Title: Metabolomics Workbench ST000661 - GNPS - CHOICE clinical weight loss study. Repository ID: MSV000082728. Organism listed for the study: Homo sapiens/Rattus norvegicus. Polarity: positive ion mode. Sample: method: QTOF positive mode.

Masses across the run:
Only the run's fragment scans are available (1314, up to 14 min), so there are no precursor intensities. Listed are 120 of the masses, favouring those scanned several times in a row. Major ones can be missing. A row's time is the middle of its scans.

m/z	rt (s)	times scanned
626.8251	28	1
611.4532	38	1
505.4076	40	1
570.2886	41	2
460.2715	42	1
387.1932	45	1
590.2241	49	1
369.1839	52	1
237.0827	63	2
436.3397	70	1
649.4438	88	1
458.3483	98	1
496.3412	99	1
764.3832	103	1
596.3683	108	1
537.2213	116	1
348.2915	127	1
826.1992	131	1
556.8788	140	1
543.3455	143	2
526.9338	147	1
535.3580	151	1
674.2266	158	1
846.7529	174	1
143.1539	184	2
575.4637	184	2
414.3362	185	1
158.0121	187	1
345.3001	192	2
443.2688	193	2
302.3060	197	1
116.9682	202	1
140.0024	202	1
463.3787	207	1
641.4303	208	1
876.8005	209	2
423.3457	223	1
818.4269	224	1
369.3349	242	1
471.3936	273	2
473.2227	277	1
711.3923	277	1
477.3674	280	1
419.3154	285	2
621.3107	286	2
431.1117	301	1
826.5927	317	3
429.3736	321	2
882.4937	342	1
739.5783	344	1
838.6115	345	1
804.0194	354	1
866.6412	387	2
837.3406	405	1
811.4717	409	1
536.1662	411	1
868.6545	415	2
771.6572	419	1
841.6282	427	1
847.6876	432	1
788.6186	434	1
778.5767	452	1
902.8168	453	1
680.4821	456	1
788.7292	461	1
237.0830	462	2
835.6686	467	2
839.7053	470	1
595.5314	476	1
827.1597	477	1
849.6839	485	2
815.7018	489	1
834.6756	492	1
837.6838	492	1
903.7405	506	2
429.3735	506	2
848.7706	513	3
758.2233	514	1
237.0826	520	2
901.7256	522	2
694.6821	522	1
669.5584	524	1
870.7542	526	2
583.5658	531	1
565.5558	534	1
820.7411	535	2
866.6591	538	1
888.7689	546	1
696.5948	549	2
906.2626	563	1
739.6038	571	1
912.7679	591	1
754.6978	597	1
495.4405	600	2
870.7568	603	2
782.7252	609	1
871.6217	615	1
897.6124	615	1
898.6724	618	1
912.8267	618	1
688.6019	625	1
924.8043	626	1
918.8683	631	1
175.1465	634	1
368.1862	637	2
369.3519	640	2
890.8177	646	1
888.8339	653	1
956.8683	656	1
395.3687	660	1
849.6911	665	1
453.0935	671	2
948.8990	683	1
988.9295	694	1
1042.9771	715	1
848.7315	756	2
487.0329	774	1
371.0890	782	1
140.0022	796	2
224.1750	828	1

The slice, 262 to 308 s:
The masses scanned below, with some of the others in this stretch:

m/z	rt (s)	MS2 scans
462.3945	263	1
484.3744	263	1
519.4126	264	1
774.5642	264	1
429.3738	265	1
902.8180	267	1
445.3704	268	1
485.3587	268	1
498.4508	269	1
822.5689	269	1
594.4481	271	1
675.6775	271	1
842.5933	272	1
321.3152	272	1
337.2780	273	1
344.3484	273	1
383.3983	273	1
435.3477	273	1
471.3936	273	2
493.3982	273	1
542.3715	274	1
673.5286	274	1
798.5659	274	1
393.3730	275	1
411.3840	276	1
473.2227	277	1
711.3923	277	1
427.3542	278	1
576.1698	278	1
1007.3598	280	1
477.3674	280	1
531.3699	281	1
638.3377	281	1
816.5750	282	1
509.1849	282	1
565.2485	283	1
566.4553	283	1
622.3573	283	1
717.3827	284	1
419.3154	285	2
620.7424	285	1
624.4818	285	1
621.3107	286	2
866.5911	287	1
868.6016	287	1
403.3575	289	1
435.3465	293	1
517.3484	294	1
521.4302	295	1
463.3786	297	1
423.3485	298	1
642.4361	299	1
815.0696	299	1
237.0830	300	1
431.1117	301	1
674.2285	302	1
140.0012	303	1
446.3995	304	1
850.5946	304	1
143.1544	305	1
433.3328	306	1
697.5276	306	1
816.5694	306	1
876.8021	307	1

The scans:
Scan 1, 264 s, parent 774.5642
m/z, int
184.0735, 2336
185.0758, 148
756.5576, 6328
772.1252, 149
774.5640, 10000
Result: Tentatively the lipid PS O-36:2 (C42H80NO9P, [M+H]+). (p = 0.56).
Fragment ions: 774.5640: C42H81NO9P+ (precursor); 756.5576: C42H79NO8P+ (H2O lost); 184.0735: C5H15NO4P+

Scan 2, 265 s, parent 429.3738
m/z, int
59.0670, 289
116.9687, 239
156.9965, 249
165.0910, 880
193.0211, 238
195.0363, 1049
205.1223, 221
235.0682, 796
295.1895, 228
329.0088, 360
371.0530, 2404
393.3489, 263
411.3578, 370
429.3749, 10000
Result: Best ion formula, uncertain: C29H49O2+. A better scan would help confirm this.

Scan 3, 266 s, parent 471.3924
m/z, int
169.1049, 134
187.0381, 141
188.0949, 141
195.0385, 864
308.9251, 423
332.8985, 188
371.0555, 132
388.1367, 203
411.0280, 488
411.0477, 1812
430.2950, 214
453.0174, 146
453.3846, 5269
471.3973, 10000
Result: Best ion formula, uncertain: C30H51N2O2+. A better scan would help confirm this. (p = 0.75).
Fragment ions: 471.3973: C30H51N2O2+ (precursor); 453.3846: C30H49N2O+ (H2O lost)

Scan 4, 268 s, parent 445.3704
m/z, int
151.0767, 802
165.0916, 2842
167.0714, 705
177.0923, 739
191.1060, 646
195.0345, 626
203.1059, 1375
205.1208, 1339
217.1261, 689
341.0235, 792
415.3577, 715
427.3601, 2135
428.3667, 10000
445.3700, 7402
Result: Best ion formula, uncertain: C29H49O3+. (p = 0.78).
Fragment ions: 445.3700: C29H49O3+ (precursor); 428.3667: C29H48O2+•; 427.3601: C29H47O2+ (H2O lost); 415.3577: C28H47O2+ (CH2O lost); 203.1059: C13H15O2+; 191.1060: C12H15O2+; 177.0923: C11H13O2+; 167.0714: C9H11O3+; 165.0916: C10H13O2+; 151.0767: C9H11O2+

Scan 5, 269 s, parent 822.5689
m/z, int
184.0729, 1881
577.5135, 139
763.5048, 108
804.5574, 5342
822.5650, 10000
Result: Probably PC 38:6;O, C46H80NO9P, as [M+H]+. (p = 0.82).
Fragment ions: 822.5650: C46H81NO9P+ (precursor); 804.5574: C46H79NO8P+ (H2O lost); 184.0729: C5H15NO4P+

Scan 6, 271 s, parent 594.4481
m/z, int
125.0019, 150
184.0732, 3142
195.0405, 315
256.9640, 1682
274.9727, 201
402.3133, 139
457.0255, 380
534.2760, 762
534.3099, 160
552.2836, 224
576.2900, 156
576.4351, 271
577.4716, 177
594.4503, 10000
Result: Lipid: LPC 23:0 (C31H64NO7P, [M+H]+).
Fragment ions: 594.4503: C31H65NO7P+ (precursor); 402.3133: C22H45NO3P+ (C9H20O4 lost); 184.0732: C5H15NO4P+

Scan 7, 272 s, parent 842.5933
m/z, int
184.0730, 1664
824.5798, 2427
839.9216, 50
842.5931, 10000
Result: Tentatively the lipid PC O-38:5;O3 (C46H84NO10P, [M+H]+). (p = 0.59).
Fragment ions: 842.5931: C46H85NO10P+ (precursor); 824.5798: C46H83NO9P+ (H2O lost); 184.0730: C5H15NO4P+

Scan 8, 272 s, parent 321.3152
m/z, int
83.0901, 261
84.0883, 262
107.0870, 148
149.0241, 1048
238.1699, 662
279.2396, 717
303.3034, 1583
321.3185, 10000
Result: Composition C22H41O+; not identified further. A better scan would help confirm this.

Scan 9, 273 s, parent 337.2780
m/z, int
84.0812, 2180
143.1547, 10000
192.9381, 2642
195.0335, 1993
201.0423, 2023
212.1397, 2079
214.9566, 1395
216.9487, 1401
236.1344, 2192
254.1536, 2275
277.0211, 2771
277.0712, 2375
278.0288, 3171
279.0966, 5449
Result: Small ions: 84.0812 C5H10N+.

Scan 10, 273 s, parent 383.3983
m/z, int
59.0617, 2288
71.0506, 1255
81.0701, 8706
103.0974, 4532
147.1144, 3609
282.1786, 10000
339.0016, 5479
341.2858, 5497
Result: Small ions: 103.0974 C3H11N4+, 81.0701 C6H9+, 59.0617 C2H7N2+.

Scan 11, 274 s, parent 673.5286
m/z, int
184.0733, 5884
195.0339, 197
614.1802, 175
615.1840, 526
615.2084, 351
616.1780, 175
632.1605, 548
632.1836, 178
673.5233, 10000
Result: [M+H]+ of SM 32:2;O2, C37H73N2O6P (rule-based lipid annotation).
Fragment ions: 673.5233: C37H74N2O6P+ (precursor); 184.0733: C5H15NO4P+

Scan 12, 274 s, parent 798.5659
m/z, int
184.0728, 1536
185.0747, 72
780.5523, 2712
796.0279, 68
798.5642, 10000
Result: C44H81NO9P+; most likely C44H80NO9P as [M+H]+. No structure assigned. (p = 0.76).
Fragment ions: 798.5642: C44H81NO9P+ (precursor); 780.5523: C44H79NO8P+ (H2O lost); 184.0728: C5H15NO4P+

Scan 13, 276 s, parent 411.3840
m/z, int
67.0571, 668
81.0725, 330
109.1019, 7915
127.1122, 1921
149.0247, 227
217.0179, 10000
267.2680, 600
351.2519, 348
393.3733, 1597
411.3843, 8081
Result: Best ion formula, uncertain: C26H51O3+. (p = 0.58).
Fragment ions: 411.3843: C26H51O3+ (precursor); 393.3733: C26H49O2+ (H2O lost); 267.2680: C18H35O+ (C8H16O2 lost); 127.1122: C8H15O+; 109.1019: C8H13+

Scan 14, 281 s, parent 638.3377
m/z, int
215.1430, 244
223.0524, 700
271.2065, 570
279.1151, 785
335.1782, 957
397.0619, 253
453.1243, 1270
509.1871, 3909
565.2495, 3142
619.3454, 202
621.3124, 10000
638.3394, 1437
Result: Best ion formula, uncertain: C33H54NO7P2+. (p = 0.59).
Candidates for C33H50O7P2 [M+NH4]+, with the chance of each: CC(C)(C)c1ccc(OP2OCC3(CO2)COP(=O)(Oc2ccc(C(C)(C)C)cc2C(C)(C)C)OC3)c(C(C)(C)C)c1, p=0.39; not listed, p=0.61
Fragment ions: 638.3394: C33H54NO7P2+ (precursor); 621.3124: C33H51O7P2+ (NH3 lost); 565.2495: C29H43O7P2+ (C4H11N lost); 509.1871: C25H35O7P2+ (C8H19N lost); 453.1243: C21H27O7P2+ (C12H27N lost); 279.1151: C15H20O3P+; 271.2065: C19H27O+; 223.0524: C11H12O3P+

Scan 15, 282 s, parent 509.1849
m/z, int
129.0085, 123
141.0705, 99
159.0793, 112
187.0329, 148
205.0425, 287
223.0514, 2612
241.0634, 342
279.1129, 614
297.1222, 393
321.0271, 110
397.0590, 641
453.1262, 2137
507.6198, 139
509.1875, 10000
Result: Likely metal adduct ion. (p = 0.66)

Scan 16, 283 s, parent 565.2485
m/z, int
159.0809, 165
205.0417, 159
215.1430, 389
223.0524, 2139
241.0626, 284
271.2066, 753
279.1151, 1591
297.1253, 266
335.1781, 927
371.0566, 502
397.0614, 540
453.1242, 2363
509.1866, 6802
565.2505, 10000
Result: Best ion formula, uncertain: C29H43O7P2+. (p = 0.58).
Fragment ions: 565.2505: C29H43O7P2+ (precursor); 509.1866: C25H35O7P2+ (C4H8 lost); 453.1242: C21H27O7P2+ (C8H16 lost); 397.0614: C17H19O7P2+ (C12H24 lost); 279.1151: C15H20O3P+; 271.2066: C19H27O+; 241.0626: C11H14O4P+; 223.0524: C11H12O3P+; 215.1430: C15H19O+

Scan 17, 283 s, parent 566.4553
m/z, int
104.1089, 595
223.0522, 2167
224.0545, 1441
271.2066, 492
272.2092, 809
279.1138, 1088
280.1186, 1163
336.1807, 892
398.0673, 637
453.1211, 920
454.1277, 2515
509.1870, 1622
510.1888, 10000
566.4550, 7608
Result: Best ion formula, uncertain: C30H65NO6P+.

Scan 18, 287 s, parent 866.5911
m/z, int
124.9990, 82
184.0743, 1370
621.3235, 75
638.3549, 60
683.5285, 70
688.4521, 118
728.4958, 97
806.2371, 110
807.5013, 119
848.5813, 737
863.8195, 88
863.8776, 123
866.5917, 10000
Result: Probably PC 40:6;O2, C48H84NO10P, as [M+H]+. (p = 0.79).
Fragment ions: 866.5917: C48H85NO10P+ (precursor); 848.5813: C48H83NO9P+ (H2O lost); 688.4521: C36H67NO9P+ (C12H18O lost); 184.0743: C5H15NO4P+; 124.9990: C2H6O4P+

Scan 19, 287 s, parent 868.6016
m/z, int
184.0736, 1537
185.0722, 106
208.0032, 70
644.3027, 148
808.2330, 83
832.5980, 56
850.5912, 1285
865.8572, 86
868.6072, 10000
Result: Tentatively the lipid PC 40:6;O2 (C48H84NO10P, [M+H]+). What was isolated is the M+2 isotope of that ion. (p = 0.55)

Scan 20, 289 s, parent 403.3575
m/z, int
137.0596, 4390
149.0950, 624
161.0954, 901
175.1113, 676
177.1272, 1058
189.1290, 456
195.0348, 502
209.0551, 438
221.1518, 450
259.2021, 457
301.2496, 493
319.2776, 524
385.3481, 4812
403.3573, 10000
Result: Composition C27H47O2+; not identified further. (p = 0.99).
Candidates for C27H46O2 [M+H]+, with the chance of each: delta-Tocopherol, Cc1cc(O)cc2c1OC(C)(CCCC(C)CCCC(C)CCCC(C)C)CC2, p=0.27; 5Alpha-Cholestan-3Beta-Ol-6-One, CC(C)CCCC(C)C1CCC2C3CC(=O)C4CC(O)CCC4(C)C3CCC12C, p=0.09; 4-icosylbenzoic acid, CCCCCCCCCCCCCCCCCCCCc1ccc(C(=O)O)cc1, p=0.04; CC1=CC(=O)C=C(CCC(C)CCCC(C)CCCC(C)CCCC(C)C)C1=O (in silico), p=0.03; not listed, p=0.57
Fragment ions: 403.3573: C27H47O2+ (precursor); 385.3481: C27H45O+ (H2O lost); 189.1290: C13H17O+; 177.1272: C12H17O+; 175.1113: C12H15O+; 161.0954: C11H13O+; 137.0596: C8H9O2+

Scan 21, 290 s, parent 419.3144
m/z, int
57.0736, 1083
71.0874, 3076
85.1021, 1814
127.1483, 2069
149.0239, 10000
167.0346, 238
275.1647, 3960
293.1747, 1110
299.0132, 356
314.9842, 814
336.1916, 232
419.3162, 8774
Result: [M+H]+ of C26H42O4; probably Diisononyl phthalate, CC(C)CCCCCCOC(=O)c1ccccc1C(=O)OCCCCCCC(C)C or a near isomer. (p = 0.76).
Fragment ions: 419.3162: C26H43O4+ (precursor); 293.1747: C17H25O4+ (C9H18 lost); 275.1647: C17H23O3+ (C9H20O lost); 149.0239: C8H5O3+; 127.1483: C9H19+; 85.1021: C6H13+

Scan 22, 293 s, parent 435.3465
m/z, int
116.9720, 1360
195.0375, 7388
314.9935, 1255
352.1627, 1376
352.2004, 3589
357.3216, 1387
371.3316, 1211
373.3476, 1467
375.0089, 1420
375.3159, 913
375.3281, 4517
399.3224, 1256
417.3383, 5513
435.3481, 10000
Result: Best ion formula, uncertain: C27H47O4+.

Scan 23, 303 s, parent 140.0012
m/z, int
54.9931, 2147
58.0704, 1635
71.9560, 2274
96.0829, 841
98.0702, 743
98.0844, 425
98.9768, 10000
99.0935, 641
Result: Likely inorganic or metal-containing ion. (p = 0.80)

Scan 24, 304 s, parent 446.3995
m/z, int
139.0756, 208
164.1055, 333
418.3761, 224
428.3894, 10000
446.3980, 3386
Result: Best ion formula, uncertain: C29H52NO2+. (p = 0.73).
Candidates for C29H51NO2 [M+H]+, with the chance of each: Cc1c(C)c2c(c(C)c1NO)CCC(C)(CCCC(C)CCCC(C)CCCC(C)C)O2, p=0.10; Cc1c(N)c(C)c2c(c1CO)OC(C)(CCCC(C)CCCC(C)CCCC(C)C)CC2 (in silico), p=0.04; not listed, p=0.86
Fragment ions: 446.3980: C29H52NO2+ (precursor); 428.3894: C29H50NO+ (H2O lost)

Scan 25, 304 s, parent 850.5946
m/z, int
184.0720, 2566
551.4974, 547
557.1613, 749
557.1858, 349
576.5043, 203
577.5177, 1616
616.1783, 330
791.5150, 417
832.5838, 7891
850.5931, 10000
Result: Probably PC 40:6;O, C48H84NO9P, as [M+H]+. A better scan would help confirm this. (p = 0.81).
Fragment ions: 850.5931: C48H85NO9P+ (precursor); 832.5838: C48H83NO8P+ (H2O lost); 577.5177: C37H69O4+

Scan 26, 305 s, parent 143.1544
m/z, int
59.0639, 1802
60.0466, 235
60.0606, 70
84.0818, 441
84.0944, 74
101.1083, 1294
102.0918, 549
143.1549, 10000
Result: C8H19N2+; most likely C8H18N2 as [M+H]+. No structure assigned.

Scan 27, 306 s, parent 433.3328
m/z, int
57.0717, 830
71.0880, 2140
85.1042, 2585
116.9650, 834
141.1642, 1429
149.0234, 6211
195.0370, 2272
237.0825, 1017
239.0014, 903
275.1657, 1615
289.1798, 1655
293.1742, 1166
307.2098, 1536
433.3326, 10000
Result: Composition C27H45O4+; not identified further. A better scan would help confirm this.

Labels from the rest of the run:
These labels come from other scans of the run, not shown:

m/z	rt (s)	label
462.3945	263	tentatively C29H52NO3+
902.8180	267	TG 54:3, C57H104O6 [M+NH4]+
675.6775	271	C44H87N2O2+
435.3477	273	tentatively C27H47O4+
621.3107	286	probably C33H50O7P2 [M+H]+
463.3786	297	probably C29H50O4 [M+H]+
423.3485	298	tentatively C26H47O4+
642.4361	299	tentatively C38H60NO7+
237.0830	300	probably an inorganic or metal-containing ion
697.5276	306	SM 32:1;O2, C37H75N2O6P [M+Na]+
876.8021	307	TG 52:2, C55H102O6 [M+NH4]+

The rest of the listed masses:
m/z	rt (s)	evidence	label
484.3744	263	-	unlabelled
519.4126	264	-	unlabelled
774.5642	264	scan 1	tentatively PS O-36:2, C42H80NO9P [M+H]+
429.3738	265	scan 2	tentatively C29H49O2+
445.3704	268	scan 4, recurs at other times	tentatively C29H49O3+ (perhaps background, or a peak's tail)
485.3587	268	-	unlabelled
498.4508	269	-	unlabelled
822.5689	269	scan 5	likely PC 38:6;O, C46H80NO9P [M+H]+
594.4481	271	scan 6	LPC 23:0, C31H64NO7P [M+H]+
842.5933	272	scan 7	tentatively PC O-38:5;O3, C46H84NO10P [M+H]+
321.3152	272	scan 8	probably C22H41O+
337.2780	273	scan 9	unlabelled
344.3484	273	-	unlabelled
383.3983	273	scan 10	unlabelled
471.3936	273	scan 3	tentatively C30H51N2O2+
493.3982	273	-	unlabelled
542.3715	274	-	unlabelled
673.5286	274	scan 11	SM 32:2;O2, C37H73N2O6P [M+H]+
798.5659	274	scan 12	probably C44H80NO9P [M+H]+
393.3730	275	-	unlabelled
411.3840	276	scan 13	tentatively C26H51O3+
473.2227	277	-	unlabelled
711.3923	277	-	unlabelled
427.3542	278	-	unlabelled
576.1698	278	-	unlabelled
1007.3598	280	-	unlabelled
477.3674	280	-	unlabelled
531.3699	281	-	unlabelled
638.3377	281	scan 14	tentatively C33H54NO7P2+
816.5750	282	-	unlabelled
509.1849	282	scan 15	probably a metal adduct ion
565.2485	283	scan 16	tentatively C29H43O7P2+
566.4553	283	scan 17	tentatively C30H65NO6P+
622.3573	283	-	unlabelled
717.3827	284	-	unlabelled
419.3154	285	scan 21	likely Diisononyl phthalate or an isomer, C26H42O4 [M+H]+, usually a lab contaminant
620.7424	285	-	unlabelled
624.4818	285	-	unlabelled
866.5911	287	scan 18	likely PC 40:6;O2, C48H84NO10P [M+H]+
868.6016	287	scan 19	perhaps an isotope peak of C48H85NO10P+
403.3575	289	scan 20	C27H47O2+
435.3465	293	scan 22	tentatively C27H47O4+
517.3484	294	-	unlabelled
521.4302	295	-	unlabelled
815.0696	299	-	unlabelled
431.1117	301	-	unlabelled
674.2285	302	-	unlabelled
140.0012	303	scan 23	probably an inorganic or metal-containing ion
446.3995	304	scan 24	tentatively C29H52NO2+
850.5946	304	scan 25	likely PC 40:6;O, C48H84NO9P [M+H]+
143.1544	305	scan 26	probably C8H18N2 [M+H]+
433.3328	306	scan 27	probably C27H45O4+
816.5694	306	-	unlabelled